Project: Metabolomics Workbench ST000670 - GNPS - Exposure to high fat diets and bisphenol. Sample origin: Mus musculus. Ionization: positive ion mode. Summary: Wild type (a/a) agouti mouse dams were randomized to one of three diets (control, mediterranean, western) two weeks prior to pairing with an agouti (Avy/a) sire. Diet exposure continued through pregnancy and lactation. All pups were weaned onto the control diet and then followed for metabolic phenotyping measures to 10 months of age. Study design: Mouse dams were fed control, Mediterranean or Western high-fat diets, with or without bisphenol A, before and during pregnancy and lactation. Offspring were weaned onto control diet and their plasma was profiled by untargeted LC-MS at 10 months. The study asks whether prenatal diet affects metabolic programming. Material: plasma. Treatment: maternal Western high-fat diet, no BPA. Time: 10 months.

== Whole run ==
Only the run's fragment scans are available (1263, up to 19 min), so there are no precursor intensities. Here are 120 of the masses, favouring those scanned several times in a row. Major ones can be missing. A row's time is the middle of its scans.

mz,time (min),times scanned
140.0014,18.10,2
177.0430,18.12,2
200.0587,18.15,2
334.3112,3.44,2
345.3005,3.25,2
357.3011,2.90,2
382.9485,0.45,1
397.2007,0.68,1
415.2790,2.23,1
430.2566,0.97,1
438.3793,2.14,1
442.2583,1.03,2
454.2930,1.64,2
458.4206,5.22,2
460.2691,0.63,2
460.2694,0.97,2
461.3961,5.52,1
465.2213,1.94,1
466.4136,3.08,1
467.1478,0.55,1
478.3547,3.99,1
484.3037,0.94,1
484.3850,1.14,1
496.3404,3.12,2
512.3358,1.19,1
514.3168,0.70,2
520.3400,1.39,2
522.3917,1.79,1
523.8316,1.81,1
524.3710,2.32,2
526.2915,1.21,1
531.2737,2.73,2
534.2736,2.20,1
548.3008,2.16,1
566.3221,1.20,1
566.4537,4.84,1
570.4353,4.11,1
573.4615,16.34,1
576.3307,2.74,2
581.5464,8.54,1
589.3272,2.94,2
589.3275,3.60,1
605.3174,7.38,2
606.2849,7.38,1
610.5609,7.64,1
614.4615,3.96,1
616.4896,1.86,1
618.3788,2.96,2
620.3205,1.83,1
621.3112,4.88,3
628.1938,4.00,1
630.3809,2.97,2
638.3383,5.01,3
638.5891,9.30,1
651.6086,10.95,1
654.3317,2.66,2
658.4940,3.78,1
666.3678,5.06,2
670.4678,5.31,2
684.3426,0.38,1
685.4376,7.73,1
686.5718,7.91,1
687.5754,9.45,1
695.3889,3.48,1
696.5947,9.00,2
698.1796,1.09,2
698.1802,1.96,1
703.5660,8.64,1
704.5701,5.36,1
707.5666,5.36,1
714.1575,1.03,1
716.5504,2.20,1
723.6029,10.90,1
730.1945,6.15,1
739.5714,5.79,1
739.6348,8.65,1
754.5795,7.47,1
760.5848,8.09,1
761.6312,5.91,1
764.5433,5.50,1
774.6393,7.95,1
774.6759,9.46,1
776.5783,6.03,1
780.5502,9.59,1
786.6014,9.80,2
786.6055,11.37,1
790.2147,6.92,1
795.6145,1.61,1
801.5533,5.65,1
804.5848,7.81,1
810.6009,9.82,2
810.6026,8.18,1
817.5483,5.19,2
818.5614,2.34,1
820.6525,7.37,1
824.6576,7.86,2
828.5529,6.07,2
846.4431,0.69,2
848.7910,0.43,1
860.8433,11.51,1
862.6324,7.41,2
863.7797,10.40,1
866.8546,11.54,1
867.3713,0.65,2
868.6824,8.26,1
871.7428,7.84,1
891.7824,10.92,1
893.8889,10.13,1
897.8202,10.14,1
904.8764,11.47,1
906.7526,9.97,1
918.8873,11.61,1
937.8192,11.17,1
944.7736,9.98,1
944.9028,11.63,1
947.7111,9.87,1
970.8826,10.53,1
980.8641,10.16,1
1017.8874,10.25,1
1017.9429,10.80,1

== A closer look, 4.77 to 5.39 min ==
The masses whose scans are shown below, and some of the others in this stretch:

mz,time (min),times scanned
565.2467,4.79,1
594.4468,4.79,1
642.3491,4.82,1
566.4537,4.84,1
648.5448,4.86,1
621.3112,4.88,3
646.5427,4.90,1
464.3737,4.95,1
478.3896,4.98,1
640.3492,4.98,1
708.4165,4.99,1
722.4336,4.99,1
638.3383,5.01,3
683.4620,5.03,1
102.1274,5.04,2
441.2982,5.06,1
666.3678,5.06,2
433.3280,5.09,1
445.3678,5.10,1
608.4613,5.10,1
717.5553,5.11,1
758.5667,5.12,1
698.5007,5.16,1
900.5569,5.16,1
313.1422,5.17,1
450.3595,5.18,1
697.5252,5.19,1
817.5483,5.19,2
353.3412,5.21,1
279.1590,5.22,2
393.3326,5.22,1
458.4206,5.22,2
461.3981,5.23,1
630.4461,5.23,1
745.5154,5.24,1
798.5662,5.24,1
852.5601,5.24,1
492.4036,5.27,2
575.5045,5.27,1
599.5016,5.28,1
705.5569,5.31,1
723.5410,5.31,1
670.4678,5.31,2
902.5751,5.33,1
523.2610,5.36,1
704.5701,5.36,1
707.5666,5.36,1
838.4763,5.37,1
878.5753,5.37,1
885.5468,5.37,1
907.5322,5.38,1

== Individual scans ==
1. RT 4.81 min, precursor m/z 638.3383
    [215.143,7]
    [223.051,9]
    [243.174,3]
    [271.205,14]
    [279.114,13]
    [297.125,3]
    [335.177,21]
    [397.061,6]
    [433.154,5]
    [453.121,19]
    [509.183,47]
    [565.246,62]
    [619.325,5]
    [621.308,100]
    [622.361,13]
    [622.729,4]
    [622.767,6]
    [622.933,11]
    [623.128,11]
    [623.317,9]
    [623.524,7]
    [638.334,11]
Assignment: Best ion formula, uncertain: C33H54NO7P2+. Confidence 0.59.
Peak formulas, by exact mass: 215.143 C15H19O+; 271.205 C19H27O+; 397.061 C17H19O7P2+; 433.154 C19H31O7P2+; 453.121 C21H27O7P2+ loss of C12H27N; 509.183 C25H35O7P2+ loss of C8H19N; 565.246 C29H43O7P2+ loss of C4H11N; 621.308 C33H51O7P2+ loss of NH3; 638.334 precursor
Candidates for C33H50O7P2 [M+NH4]+, with the chance of each: CC(C)(C)c1ccc(OP2OCC3(CO2)COP(=O)(Oc2ccc(C(C)(C)C)cc2C(C)(C)C)OC3)c(C(C)(C)C)c1 0.39; something else 0.61

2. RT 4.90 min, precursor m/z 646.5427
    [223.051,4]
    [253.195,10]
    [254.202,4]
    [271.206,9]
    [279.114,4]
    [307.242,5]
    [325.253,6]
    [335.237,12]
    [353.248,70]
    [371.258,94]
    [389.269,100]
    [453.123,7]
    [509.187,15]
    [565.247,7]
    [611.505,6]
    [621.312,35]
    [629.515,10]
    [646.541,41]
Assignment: Likely formula C40H68O5 ([M+NH4]+, ion C40H72NO5+). Confidence 0.77.
Peak formulas, by exact mass: 253.195 C19H25+; 271.206 C19H27O+; 307.242 C23H31+; 325.253 C23H33O+; 335.237 C24H31O+; 353.248 C24H33O2+; 389.269 C24H37O4+; 611.505 C40H67O4+ loss of H2O + NH3; 629.515 C40H69O5+ loss of NH3; 646.541 precursor
Candidates for C40H68O5 [M+NH4]+, with the chance of each: CCCCCCC=CCCCCCCCCOC(=O)CCC(C)C1CCC2C3C(O)CC4CC(O)CCC4(C)C3CC(=O)C12C (in silico) 0.14; something else 0.86

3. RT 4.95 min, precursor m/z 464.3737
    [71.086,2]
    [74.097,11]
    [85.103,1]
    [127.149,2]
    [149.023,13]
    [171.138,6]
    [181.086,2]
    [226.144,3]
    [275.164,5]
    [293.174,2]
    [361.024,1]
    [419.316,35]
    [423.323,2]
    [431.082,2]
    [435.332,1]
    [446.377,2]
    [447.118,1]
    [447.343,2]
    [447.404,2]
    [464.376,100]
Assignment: Best ion formula, uncertain: C28H50NO4+. Confidence 0.74.
Peak formulas, by exact mass: 71.086 C5H11+; 127.149 C9H19+; 149.023 C8H5O3+; 171.138 C10H19O2+; 181.086 C10H13O3+; 226.144 C12H20NO3+; 293.174 C17H25O4+ loss of C11H25N; 419.316 C26H43O4+ loss of C2H7N; 464.376 precursor

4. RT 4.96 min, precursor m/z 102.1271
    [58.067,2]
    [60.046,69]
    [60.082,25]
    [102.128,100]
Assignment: Best ion formula, uncertain: C6H16N+.

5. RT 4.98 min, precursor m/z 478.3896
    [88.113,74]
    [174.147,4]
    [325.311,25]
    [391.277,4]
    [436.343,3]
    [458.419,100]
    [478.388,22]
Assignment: Best ion formula, uncertain: C29H52NO4+. This scan alone may not settle the call.

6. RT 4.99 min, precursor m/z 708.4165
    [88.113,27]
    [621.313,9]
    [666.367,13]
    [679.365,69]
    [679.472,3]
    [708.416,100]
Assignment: Neutral losses: C3H6 to 666.367. By mass alone: 88.113 C5H14N+.

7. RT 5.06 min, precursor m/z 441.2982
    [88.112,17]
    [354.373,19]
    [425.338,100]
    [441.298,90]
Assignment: The ion is C26H42NaO4+. This ion alone may not settle the call. Some main peaks are unassigned, so the spectrum may be mixed.

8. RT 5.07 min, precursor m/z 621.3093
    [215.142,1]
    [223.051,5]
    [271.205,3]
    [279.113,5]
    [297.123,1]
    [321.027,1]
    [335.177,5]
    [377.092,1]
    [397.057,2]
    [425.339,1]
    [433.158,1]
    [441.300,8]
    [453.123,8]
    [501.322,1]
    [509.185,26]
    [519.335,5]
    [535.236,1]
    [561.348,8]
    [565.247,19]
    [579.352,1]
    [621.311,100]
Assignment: Likely formula C33H50O7P2 ([M+H]+, ion C33H51O7P2+). Confidence 0.90. Likely class: Benzene and substituted derivatives.
Peak formulas, by exact mass: 215.142 C15H19O+; 271.205 C19H27O+; 377.092 C15H23O7P2+; 397.057 C17H19O7P2+; 425.339 C29H45O2+ loss of C4H6O5P2; 453.123 C21H27O7P2+ loss of C12H24; 509.185 C25H35O7P2+ loss of C8H16; 565.247 C29H43O7P2+ loss of C4H8; 621.311 precursor

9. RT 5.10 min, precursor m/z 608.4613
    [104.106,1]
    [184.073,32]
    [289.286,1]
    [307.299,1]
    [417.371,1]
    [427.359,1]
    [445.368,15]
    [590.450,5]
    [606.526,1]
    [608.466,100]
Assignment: Tentatively the lipid LPC 24:0 (C32H66NO7P, [M+H]+). Confidence 0.57.
Peak formulas, by exact mass: 104.106 C5H14NO+; 184.073 C5H15NO4P+; 427.359 C29H47O2+; 445.368 C29H49O3+; 590.450 C32H65NO6P+ loss of H2O; 608.466 precursor

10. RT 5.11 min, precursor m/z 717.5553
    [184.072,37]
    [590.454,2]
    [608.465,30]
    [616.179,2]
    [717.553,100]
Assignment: Best ion formula, uncertain: C39H78N2O7P+. This scan alone may not settle the call. Confidence 0.70.
Peak formulas, by exact mass: 184.072 C5H15NO4P+; 590.454 C32H65NO6P+ loss of C7H13NO; 608.465 C32H67NO7P+ loss of C7H11N; 717.553 precursor

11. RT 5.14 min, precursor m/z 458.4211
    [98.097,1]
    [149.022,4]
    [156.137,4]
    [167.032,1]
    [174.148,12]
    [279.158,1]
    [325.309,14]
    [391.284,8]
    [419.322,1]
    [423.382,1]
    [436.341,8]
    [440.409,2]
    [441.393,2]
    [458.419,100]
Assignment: Likely formula C27H55NO4 ([M+H]+, ion C27H56NO4+). Confidence 0.72. Likely class: Fatty Acyls.
Peak formulas, by exact mass: 174.148 C9H20NO2+; 325.309 C21H41O2+ loss of C6H15NO2; 423.382 C27H51O3+ loss of H2O + NH3; 440.409 C27H54NO3+ loss of H2O; 441.393 C27H53O4+ loss of NH3; 458.419 precursor

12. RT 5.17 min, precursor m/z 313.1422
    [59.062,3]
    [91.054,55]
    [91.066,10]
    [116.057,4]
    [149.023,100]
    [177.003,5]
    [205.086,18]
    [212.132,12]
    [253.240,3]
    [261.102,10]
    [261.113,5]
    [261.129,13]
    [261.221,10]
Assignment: [M+H]+ of C19H20O4; probably Benzyl butyl phthalate, CCCCOC(=O)c1ccccc1C(=O)OCc1ccccc1 or a near isomer. Confidence 0.88.
Peak formulas, by exact mass: 91.054 C7H7+; 149.023 C8H5O3+ loss of C11H16O; 205.086 C12H13O3+ loss of C7H8O; 261.113 C15H17O4+ loss of C4H4

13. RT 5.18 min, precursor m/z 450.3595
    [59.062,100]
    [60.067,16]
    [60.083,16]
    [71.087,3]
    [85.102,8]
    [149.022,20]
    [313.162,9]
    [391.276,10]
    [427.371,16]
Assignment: Best ion formula, uncertain: C27H48NO4+. This ion alone may not settle the call.

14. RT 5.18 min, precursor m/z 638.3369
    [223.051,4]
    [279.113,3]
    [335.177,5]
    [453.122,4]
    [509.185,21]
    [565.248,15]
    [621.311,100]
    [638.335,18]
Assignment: Best ion formula, uncertain: C33H54NO7P2+. Confidence 0.59.
Peak formulas, by exact mass: 453.122 C21H27O7P2+ loss of C12H27N; 509.185 C25H35O7P2+ loss of C8H19N; 565.248 C29H43O7P2+ loss of C4H11N; 621.311 C33H51O7P2+ loss of NH3; 638.335 precursor
Candidates for C33H50O7P2 [M+NH4]+, with the chance of each: CC(C)(C)c1ccc(OP2OCC3(CO2)COP(=O)(Oc2ccc(C(C)(C)C)cc2C(C)(C)C)OC3)c(C(C)(C)C)c1 0.39; something else 0.61

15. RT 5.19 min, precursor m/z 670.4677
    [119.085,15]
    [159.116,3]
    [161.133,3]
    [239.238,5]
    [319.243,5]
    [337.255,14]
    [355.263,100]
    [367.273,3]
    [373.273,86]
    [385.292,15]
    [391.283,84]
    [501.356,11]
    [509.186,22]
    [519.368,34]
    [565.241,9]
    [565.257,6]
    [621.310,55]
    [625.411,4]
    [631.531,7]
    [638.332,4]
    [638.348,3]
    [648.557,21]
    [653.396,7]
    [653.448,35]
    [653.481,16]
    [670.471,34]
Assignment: Formula candidates: C40H64NO7+ 0.13.

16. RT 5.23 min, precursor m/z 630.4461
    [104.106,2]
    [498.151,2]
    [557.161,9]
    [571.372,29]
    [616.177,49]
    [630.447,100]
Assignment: Best ion formula, uncertain: C32H66NNaO7P+. This scan alone may not settle the call.

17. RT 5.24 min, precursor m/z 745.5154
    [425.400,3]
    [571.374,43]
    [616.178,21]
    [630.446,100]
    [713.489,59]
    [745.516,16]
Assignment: Neutral losses: CH4O to 713.489. Formula candidates: C44H74O7P+ 0.09.

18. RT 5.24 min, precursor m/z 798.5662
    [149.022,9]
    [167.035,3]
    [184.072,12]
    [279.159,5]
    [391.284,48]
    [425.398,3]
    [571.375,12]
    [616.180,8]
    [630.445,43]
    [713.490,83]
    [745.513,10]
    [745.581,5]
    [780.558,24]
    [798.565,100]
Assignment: Best ion formula, uncertain: C44H81NO9P+. Confidence 0.56.
Peak formulas, by exact mass: 149.022 C8H5O3+; 184.072 C5H15NO4P+; 279.159 C16H23O4+; 391.284 C24H39O4+; 571.375 C31H56O7P+; 630.445 C34H65NO7P+ loss of C10H16O2; 713.490 C43H70O6P+; 745.513 C44H74O7P+ loss of 2 H2O + NH3; 780.558 C44H79NO8P+ loss of H2O; 798.565 precursor

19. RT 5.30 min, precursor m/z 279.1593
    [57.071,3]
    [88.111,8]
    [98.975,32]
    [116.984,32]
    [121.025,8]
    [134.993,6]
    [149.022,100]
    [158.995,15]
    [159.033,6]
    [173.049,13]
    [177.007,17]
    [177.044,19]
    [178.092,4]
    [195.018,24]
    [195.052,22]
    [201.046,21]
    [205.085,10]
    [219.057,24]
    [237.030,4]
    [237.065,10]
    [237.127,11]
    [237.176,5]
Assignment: The ion is C16H23O4+. Possibly formed in the source. Some main peaks are unassigned, so the spectrum may be mixed.

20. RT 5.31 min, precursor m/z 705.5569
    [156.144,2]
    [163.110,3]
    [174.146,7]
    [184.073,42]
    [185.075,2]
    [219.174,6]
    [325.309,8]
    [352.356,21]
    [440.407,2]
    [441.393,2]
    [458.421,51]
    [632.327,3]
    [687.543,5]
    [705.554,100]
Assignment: Likely formula C38H77N2O7P ([M+H]+, ion C38H78N2O7P+). This scan alone may not settle the call. Confidence 0.77.
Peak formulas, by exact mass: 184.073 C5H15NO4P+; 219.174 C15H23O+; 325.309 C21H41O2+; 352.356 C23H46NO+; 458.421 C27H56NO4+; 687.543 C38H76N2O6P+ loss of H2O; 705.554 precursor

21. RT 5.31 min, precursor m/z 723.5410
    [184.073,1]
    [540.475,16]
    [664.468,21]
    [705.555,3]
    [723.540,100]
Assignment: Likely formula C39H77N2O6P ([M+Na]+, ion C39H77N2NaO6P+). Confidence 0.84. Likely class: Sphingolipids.
Peak formulas, by exact mass: 664.468 C36H68NNaO6P+ loss of C3H9N; 723.540 precursor

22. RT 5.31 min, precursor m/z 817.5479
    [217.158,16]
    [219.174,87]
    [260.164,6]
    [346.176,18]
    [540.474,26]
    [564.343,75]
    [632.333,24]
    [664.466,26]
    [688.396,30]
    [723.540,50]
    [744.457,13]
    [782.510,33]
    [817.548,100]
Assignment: Best ion formula, uncertain: C48H73N4O7+. Confidence 0.73. Likely class: Benzene and substituted derivatives. This scan alone may not settle the call.
Peak formulas, by exact mass: 217.158 C15H21O+; 219.174 C15H23O+; 260.164 C16H22NO2+; 346.176 C18H24N3O4+; 564.343 C33H46N3O5+; 632.333 C36H46N3O7+ loss of C12H27N; 664.466 C40H62N3O5+ loss of C8H11NO2; 688.396 C40H54N3O7+ loss of C8H19N; 744.457 C44H62N3O7+ loss of C4H11N; 782.510 C48H68N3O6+ loss of H2O + NH3; 817.548 precursor

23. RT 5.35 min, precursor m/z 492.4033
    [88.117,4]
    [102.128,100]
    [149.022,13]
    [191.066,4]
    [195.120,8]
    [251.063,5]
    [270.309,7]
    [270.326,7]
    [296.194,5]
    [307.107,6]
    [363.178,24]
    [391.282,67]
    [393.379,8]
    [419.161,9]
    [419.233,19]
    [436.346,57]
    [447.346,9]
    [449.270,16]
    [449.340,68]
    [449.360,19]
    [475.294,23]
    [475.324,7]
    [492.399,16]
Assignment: Best ion formula, uncertain: C30H54NO4+. This scan alone may not settle the call.

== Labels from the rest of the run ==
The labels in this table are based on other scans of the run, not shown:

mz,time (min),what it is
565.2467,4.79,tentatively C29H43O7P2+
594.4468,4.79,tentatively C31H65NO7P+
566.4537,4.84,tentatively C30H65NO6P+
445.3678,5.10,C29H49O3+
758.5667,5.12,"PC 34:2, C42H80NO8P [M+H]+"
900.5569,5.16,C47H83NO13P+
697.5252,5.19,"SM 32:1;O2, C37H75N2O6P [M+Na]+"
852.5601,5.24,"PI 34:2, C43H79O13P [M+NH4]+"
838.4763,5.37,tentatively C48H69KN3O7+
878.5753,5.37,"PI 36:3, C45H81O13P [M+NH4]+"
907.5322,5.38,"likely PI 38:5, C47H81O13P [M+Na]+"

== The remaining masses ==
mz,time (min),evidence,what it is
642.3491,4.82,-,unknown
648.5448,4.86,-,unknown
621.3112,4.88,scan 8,probably C33H50O7P2 [M+H]+
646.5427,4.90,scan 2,probably C40H68O5 [M+NH4]+
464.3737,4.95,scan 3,tentatively C28H50NO4+
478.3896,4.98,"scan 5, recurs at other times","tentatively C29H52NO4+ (perhaps background, or a peak's tail)"
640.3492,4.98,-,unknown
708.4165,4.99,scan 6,unknown
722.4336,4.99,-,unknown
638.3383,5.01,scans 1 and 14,tentatively C33H54NO7P2+
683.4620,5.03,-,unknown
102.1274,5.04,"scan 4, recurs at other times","tentatively C6H16N+ (perhaps background, or a peak's tail)"
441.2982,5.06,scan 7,probably C26H42NaO4+ (the spectrum may be mixed)
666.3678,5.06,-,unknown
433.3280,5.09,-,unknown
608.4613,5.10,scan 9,"tentatively LPC 24:0, C32H66NO7P [M+H]+"
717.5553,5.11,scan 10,tentatively C39H78N2O7P+
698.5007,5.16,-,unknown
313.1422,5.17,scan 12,"likely Benzyl butyl phthalate or an isomer, C19H20O4 [M+H]+, usually a lab contaminant"
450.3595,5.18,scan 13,tentatively C27H48NO4+
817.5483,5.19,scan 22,tentatively C48H73N4O7+
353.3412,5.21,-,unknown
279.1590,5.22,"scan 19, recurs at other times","probably C16H23O4+ (the spectrum may be mixed) (perhaps background, or a peak's tail)"
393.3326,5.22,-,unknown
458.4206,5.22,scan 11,probably C27H55NO4 [M+H]+
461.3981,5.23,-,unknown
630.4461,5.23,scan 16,tentatively C32H66NNaO7P+
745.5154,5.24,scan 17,unknown
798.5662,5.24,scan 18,tentatively C44H81NO9P+
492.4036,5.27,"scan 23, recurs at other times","tentatively C30H54NO4+ (perhaps background, or a peak's tail)"
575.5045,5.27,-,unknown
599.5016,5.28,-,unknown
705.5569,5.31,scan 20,probably C38H77N2O7P [M+H]+
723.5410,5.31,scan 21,probably C39H77N2O6P [M+Na]+
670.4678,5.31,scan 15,unknown
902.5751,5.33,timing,probably [M+NH4]+ of the molecule that gives 907.5322 (likely PI 38:5)
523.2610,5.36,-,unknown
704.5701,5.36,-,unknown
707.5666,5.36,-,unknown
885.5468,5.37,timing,probably [M+H]+ of the molecule that gives 907.5322 (likely PI 38:5)

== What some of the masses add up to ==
- At 5.38 min, 3 masses probably come from one molecule, likely PI 38:5 (C47H81O13P): 907.5322 [M+Na]+, 885.5468 [M+H]+ and 902.5751 [M+NH4]+.